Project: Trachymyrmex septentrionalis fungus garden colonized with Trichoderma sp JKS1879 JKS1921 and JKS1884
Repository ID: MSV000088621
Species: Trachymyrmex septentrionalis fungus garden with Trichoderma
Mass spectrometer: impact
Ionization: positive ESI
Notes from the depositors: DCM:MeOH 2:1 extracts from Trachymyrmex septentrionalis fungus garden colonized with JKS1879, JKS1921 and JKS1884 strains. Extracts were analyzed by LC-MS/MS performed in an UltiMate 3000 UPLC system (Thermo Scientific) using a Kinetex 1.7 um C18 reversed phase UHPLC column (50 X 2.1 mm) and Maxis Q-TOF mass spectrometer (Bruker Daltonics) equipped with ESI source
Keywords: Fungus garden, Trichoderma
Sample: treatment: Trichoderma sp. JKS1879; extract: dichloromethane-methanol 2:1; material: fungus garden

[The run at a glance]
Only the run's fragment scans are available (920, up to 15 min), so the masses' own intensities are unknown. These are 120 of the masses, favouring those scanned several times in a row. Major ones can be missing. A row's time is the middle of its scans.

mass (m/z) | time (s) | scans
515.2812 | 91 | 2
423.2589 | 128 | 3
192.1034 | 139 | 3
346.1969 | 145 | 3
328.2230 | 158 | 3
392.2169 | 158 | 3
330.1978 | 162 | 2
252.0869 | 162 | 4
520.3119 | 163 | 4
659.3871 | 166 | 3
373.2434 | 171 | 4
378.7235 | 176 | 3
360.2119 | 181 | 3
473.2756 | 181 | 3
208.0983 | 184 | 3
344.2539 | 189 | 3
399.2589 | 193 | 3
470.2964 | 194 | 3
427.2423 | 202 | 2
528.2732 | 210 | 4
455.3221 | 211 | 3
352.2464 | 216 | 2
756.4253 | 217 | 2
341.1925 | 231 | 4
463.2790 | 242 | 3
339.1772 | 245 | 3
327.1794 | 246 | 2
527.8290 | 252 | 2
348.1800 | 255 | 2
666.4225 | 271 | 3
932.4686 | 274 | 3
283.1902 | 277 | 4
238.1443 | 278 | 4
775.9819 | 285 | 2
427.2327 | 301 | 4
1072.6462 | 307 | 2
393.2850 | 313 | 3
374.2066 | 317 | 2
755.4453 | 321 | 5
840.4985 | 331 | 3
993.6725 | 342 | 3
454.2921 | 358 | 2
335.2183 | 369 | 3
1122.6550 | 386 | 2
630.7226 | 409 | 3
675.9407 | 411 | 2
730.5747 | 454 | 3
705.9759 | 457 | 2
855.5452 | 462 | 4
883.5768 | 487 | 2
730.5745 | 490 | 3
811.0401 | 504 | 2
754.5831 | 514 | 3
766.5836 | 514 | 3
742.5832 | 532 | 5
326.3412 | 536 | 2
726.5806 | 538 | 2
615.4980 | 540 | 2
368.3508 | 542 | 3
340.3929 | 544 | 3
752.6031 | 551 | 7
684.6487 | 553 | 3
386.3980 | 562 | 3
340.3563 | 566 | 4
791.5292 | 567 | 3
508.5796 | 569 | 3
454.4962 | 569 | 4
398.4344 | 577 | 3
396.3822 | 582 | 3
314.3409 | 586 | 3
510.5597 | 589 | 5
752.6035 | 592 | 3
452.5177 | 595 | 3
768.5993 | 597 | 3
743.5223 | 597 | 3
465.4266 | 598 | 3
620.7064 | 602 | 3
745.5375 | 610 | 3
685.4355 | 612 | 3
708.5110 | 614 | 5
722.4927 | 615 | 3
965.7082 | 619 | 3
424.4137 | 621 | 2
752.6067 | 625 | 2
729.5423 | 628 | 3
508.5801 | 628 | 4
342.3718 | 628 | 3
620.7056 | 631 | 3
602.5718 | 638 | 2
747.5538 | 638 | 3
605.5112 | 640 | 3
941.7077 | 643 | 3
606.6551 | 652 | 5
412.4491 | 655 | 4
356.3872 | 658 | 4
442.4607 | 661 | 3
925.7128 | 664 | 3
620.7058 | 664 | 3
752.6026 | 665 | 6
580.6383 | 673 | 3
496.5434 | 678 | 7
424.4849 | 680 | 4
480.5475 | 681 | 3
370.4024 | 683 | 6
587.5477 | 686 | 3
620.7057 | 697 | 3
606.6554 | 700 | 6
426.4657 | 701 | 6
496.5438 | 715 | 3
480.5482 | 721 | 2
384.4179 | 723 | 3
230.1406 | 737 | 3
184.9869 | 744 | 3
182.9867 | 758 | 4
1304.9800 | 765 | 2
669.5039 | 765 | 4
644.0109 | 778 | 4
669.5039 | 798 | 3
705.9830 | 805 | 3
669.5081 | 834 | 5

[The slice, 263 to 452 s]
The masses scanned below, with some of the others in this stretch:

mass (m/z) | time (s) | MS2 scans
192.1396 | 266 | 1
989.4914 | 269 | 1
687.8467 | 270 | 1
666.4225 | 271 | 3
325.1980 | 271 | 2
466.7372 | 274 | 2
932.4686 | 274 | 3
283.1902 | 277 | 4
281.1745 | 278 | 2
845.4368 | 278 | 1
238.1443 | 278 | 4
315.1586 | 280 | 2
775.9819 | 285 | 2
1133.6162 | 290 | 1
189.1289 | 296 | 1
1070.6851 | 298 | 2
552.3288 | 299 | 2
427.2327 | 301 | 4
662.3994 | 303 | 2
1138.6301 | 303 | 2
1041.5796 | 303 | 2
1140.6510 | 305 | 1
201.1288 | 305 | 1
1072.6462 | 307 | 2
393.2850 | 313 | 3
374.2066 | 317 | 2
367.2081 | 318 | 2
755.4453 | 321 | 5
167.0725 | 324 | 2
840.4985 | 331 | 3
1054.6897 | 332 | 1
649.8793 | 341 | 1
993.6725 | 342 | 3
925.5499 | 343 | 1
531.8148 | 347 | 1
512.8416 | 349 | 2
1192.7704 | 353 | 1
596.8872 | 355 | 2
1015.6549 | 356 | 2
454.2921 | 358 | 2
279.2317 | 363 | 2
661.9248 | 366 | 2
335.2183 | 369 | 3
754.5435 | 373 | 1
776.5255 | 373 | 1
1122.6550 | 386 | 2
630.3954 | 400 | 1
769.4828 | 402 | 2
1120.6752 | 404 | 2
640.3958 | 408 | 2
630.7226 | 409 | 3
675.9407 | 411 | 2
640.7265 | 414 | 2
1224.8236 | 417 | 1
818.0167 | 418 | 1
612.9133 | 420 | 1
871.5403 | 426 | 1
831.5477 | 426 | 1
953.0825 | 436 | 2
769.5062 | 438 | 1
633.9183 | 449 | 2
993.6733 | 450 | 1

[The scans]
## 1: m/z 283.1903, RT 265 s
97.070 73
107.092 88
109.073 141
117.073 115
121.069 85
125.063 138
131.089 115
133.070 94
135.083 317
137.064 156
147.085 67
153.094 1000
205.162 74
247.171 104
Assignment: The ion is C16H27O4+. Much of the strong signal is not assigned to this ion.

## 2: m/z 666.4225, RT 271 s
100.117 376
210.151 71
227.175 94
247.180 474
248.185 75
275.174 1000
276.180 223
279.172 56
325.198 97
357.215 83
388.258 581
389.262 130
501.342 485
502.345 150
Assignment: Likely formula C37H55N5O6 ([M+H]+, ion C37H56N5O6+). Likely class: Carboxylic acids and derivatives.
Peaks: m/z 210.151 C12H20NO2+ | m/z 275.174 C11H23N4O4+ | m/z 279.172 C15H23N2O3+ | m/z 325.198 C25H25+ | m/z 357.215 C16H29N4O5+ | m/z 388.258 C17H34N5O5+ | m/z 501.342 C34H45O3+ (loss of C3H11N5O3)

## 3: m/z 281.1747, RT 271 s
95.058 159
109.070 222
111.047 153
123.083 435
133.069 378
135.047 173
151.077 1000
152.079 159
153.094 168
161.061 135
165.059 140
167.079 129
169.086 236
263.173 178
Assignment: Best ion formula, uncertain: C16H25O4+. Much of the strong signal is not assigned to this ion.

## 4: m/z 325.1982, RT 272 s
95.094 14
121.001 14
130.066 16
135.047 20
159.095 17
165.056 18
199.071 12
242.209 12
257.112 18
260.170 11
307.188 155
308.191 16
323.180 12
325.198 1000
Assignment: Likely formula C16H30O5 ([M+Na]+, ion C16H30NaO5+). A better scan would help confirm this.
Structure candidates for C16H30O5 [M+Na]+, most likely first: Gemcabene, CC(C)(CCCCOCCCCC(C)(C)C(=O)O)C(=O)O, p=0.29 | something else, p=0.71
Peaks: m/z 307.188 C16H28NaO4+ (loss of H2O) | m/z 325.198 C16H30NaO5+ (precursor)

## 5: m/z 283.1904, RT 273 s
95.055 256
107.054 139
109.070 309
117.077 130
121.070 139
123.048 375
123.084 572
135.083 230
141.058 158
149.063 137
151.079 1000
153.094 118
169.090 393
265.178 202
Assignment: Best ion formula, uncertain: C16H27O4+. A better scan would help confirm this. Much of the strong signal is not assigned to this ion.

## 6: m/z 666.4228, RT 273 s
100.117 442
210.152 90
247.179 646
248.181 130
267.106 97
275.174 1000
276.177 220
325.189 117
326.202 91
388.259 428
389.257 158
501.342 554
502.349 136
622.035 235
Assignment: Likely formula C37H55N5O6 ([M+H]+, ion C37H56N5O6+). Likely class: Carboxylic acids and derivatives.
Peaks: m/z 325.189 C15H25N4O4+ | m/z 389.257 C21H33N4O3+ | m/z 501.342 C34H45O3+ (loss of C3H11N5O3) | m/z 502.349 C32H44N3O2+ (loss of C5H12N2O4)

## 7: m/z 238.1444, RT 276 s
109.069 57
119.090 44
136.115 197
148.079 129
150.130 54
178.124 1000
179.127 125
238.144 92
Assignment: Likely formula C13H19NO3 ([M+H]+, ion C13H20NO3+). A better scan would help confirm this.
Peaks: m/z 178.124 C11H16NO+ (loss of C2H4O2) | m/z 238.144 C13H20NO3+ (precursor)

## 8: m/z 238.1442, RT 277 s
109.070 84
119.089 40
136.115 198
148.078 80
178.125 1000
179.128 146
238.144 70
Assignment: Likely formula C13H19NO3 ([M+H]+, ion C13H20NO3+). A better scan would help confirm this.
Peaks: m/z 148.078 C9H10NO+ (loss of C4H10O2) | m/z 178.125 C11H16NO+ (loss of C2H4O2) | m/z 238.144 C13H20NO3+ (precursor)

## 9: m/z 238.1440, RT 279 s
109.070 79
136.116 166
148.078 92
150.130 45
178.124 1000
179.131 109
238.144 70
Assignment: Likely formula C13H19NO3 ([M+H]+, ion C13H20NO3+). A better scan would help confirm this.
Peaks: m/z 148.078 C9H10NO+ (loss of C4H10O2) | m/z 178.124 C11H16NO+ (loss of C2H4O2) | m/z 179.131 C11H17NO+• | m/z 238.144 C13H20NO3+ (precursor)

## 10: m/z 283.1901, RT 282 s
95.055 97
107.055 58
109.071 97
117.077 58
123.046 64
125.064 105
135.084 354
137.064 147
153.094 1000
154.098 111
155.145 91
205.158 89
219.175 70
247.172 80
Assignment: The ion is C16H27O4+. Much of the strong signal is not assigned to this ion.

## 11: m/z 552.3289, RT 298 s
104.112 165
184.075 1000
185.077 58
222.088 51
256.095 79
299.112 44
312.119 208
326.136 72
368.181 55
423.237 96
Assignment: Tentatively the lipid LPC 18:2;O2 (C26H50NO9P, [M+H]+).
Peaks: m/z 184.075 C5H15NO4P+ | m/z 256.095 C8H19NO6P+ | m/z 326.136 C12H25NO7P+

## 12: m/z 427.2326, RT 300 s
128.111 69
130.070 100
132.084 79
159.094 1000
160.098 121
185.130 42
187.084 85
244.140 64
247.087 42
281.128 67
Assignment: Best ion formula, uncertain: C23H31N4O4+. Much of the strong signal is not assigned to this ion.

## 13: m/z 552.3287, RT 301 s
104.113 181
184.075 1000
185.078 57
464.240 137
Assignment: Likely formula C26H50NO9P ([M+H]+, ion C26H51NO9P+). Likely class: Glycerophospholipids.
Peaks: m/z 184.075 C5H15NO4P+ | m/z 464.240 C21H39NO8P+ (loss of C5H12O)

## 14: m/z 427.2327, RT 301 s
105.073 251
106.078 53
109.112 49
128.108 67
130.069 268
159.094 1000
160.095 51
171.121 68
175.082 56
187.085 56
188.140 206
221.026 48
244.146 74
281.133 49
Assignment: Best ion formula, uncertain: C23H31N4O4+. Much of the strong signal is not assigned to this ion.

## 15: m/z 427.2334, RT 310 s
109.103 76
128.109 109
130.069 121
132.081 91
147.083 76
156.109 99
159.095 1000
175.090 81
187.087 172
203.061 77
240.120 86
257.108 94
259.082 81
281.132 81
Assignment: Best ion formula, uncertain: C23H31N4O4+. A better scan would help confirm this. Much of the strong signal is not assigned to this ion.

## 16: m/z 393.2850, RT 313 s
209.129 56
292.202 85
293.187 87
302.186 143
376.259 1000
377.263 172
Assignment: Tentatively CC(C)(C)C(=O)Nc1cc(NC(=O)C(C)(C)C)cc(NC(=O)C(C)(C)C)c1 (C21H33N3O3, [M+NH4]+). Likely class: Benzene and substituted derivatives.
Structure candidates for C21H33N3O3 [M+NH4]+, most likely first: CC(C)(C)C(=O)Nc1cc(NC(=O)C(C)(C)C)cc(NC(=O)C(C)(C)C)c1, p=0.67 | N-[3,5-bis(2-methylbutanoylamino)phenyl]-2-methylbutanamide, CCC(C)C(=O)Nc1cc(NC(=O)C(C)CC)cc(NC(=O)C(C)CC)c1, p=0.05 | something else, p=0.28
Peaks: m/z 209.129 C11H17N2O2+ (loss of C10H20N2O) | m/z 292.202 C16H26N3O2+ (loss of C5H11NO) | m/z 293.187 C16H25N2O3+ (loss of C5H12N2) | m/z 376.259 C21H34N3O3+ (loss of NH3)

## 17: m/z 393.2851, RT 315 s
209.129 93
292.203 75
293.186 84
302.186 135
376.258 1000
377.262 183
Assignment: Best ion formula, uncertain: C21H37N4O3+. A better scan would help confirm this.

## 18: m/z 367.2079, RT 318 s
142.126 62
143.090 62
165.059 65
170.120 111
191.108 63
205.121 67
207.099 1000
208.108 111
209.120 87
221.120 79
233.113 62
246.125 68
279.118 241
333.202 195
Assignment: Best ion formula, uncertain: C18H32NaO6+. A better scan would help confirm this.
Peaks: m/z 191.108 C12H15O2+ | m/z 205.121 C11H18NaO2+ (loss of C7H14O4) | m/z 207.099 C10H16NaO3+ (loss of C8H16O3)

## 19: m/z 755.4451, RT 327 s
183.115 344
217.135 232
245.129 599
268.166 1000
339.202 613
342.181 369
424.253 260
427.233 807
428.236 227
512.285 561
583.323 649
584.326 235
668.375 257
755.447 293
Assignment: Candidate ion formulas, none certain: C42H63N2O10+, score 0.16.

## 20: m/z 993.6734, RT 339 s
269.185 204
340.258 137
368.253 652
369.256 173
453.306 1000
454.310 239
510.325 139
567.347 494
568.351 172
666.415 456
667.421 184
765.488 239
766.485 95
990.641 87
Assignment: Likely formula C49H88N10O11 ([M+H]+, ion C49H89N10O11+).

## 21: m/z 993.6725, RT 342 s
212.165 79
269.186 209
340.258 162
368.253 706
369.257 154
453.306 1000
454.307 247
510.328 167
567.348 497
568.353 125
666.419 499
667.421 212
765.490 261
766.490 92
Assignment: Likely formula C49H88N10O11 ([M+H]+, ion C49H89N10O11+).
Peaks: m/z 212.165 C12H22NO2+

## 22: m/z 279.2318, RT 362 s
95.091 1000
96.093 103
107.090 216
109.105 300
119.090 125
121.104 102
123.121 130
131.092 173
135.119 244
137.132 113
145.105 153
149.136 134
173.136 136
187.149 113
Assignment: The ion is C18H31O2+. A better scan would help confirm this. Much of the strong signal is not assigned to this ion.

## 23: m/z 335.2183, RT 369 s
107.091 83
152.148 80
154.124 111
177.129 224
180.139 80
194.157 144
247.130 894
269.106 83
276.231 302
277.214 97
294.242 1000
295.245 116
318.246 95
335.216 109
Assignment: The ion is C18H32NaO4+.

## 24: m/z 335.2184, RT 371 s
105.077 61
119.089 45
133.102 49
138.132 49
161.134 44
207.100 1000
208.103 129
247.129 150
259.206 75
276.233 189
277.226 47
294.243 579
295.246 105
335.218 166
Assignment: Best ion formula, uncertain: C18H32NaO4+. A better scan would help confirm this.

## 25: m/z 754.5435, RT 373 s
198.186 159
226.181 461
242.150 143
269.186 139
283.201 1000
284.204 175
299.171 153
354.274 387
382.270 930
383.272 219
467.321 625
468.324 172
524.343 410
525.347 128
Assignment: Likely formula C38H71N7O8 ([M+H]+, ion C38H72N7O8+). Likely class: Polypeptides.
Peaks: m/z 198.186 C12H24NO+ | m/z 226.181 C13H24NO2+ | m/z 242.150 C11H20N3O3+ | m/z 354.274 C14H36N5O5+ | m/z 467.321 C19H43N6O7+

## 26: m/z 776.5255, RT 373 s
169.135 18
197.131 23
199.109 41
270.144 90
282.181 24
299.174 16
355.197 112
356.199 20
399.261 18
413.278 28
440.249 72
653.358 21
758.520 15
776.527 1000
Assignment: Appears at about the same time as scan 25, and the two masses fit one molecule, C38H71N7O8, as [M+H]+ there and [M+Na]+ here. So this ion is probably C38H71N7NaO8+.
Peaks: m/z 169.135 C9H17N2O+ | m/z 199.109 C9H15N2O3+ | m/z 758.520 C38H69N7NaO7+ (loss of H2O) | m/z 776.527 C38H71N7NaO8+ (precursor)

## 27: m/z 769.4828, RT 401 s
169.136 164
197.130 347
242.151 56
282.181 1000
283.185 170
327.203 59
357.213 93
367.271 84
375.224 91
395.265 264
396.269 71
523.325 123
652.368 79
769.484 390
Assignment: Best ion formula, uncertain: C36H65N8O10+.
Peaks: m/z 197.130 C10H17N2O2+ | m/z 242.151 C11H20N3O3+ | m/z 652.368 C30H50N7O9+ (loss of C6H15NO) | m/z 769.484 C36H65N8O10+ (precursor)

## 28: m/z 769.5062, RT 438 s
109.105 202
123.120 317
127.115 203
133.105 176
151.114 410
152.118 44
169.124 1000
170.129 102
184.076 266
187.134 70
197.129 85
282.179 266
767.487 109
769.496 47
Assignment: Best ion formula, uncertain: C42H73O12+. Much of the strong signal is not assigned to this ion.

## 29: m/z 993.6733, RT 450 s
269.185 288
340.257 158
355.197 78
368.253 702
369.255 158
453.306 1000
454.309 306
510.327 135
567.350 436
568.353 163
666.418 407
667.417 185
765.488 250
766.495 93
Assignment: Likely formula C49H88N10O11 ([M+H]+, ion C49H89N10O11+).

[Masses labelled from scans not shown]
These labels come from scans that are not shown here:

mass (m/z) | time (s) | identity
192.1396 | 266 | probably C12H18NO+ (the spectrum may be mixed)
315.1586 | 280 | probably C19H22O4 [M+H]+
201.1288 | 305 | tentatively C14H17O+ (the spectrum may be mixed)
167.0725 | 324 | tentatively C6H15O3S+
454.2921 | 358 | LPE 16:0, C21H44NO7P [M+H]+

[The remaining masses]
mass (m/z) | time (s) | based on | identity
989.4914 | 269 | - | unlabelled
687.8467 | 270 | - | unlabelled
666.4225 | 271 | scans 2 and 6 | probably C37H55N5O6 [M+H]+
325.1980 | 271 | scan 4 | probably C16H30O5 [M+Na]+
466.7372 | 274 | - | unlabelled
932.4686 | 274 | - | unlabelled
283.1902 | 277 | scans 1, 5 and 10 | probably C16H27O4+ (the spectrum may be mixed)
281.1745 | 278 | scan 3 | tentatively C16H25O4+ (the spectrum may be mixed)
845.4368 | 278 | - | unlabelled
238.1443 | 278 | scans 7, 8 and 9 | probably C13H19NO3 [M+H]+
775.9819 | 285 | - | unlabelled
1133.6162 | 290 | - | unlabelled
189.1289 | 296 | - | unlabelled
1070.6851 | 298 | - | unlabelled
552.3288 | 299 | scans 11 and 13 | tentatively LPC 18:2;O2, C26H50NO9P [M+H]+
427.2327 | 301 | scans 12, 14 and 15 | tentatively C23H31N4O4+ (the spectrum may be mixed)
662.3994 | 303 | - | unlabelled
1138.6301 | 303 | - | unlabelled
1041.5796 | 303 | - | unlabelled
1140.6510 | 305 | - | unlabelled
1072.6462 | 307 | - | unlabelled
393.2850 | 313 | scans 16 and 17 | tentatively CC(C)(C)C(=O)Nc1cc(NC(=O)C(C)(C)C)cc(NC(=O)C(C)(C)C)c1, C21H33N3O3 [M+NH4]+, usually a lab contaminant
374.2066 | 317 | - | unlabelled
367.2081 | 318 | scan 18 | tentatively C18H32NaO6+
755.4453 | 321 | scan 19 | unlabelled
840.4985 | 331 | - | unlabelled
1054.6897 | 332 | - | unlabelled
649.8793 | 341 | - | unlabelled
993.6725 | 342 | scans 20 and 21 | probably C49H88N10O11 [M+H]+
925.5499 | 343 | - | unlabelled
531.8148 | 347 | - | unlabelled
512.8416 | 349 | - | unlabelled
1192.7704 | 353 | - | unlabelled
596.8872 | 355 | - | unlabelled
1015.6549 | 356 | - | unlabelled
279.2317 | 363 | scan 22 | probably C18H31O2+ (the spectrum may be mixed)
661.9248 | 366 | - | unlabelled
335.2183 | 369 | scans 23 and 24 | probably C18H32NaO4+
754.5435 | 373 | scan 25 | probably C38H71N7O8 [M+H]+
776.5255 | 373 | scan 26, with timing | probably [M+Na]+ of the molecule that gives 754.5435 (C38H71N7O8)
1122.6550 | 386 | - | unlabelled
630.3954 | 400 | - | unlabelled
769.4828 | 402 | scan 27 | tentatively C36H65N8O10+
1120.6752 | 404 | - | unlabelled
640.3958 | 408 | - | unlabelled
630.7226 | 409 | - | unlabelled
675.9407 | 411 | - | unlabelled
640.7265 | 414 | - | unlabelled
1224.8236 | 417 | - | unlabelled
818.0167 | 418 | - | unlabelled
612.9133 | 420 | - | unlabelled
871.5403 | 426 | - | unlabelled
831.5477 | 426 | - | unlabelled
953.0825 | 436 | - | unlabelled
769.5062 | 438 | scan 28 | tentatively C42H73O12+ (the spectrum may be mixed)
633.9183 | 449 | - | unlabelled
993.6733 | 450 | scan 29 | probably C49H88N10O11 [M+H]+

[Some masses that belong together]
- At 373 s, 2 masses probably come from one molecule, C38H71N7O8: 754.5435 [M+H]+ and 776.5255 [M+Na]+.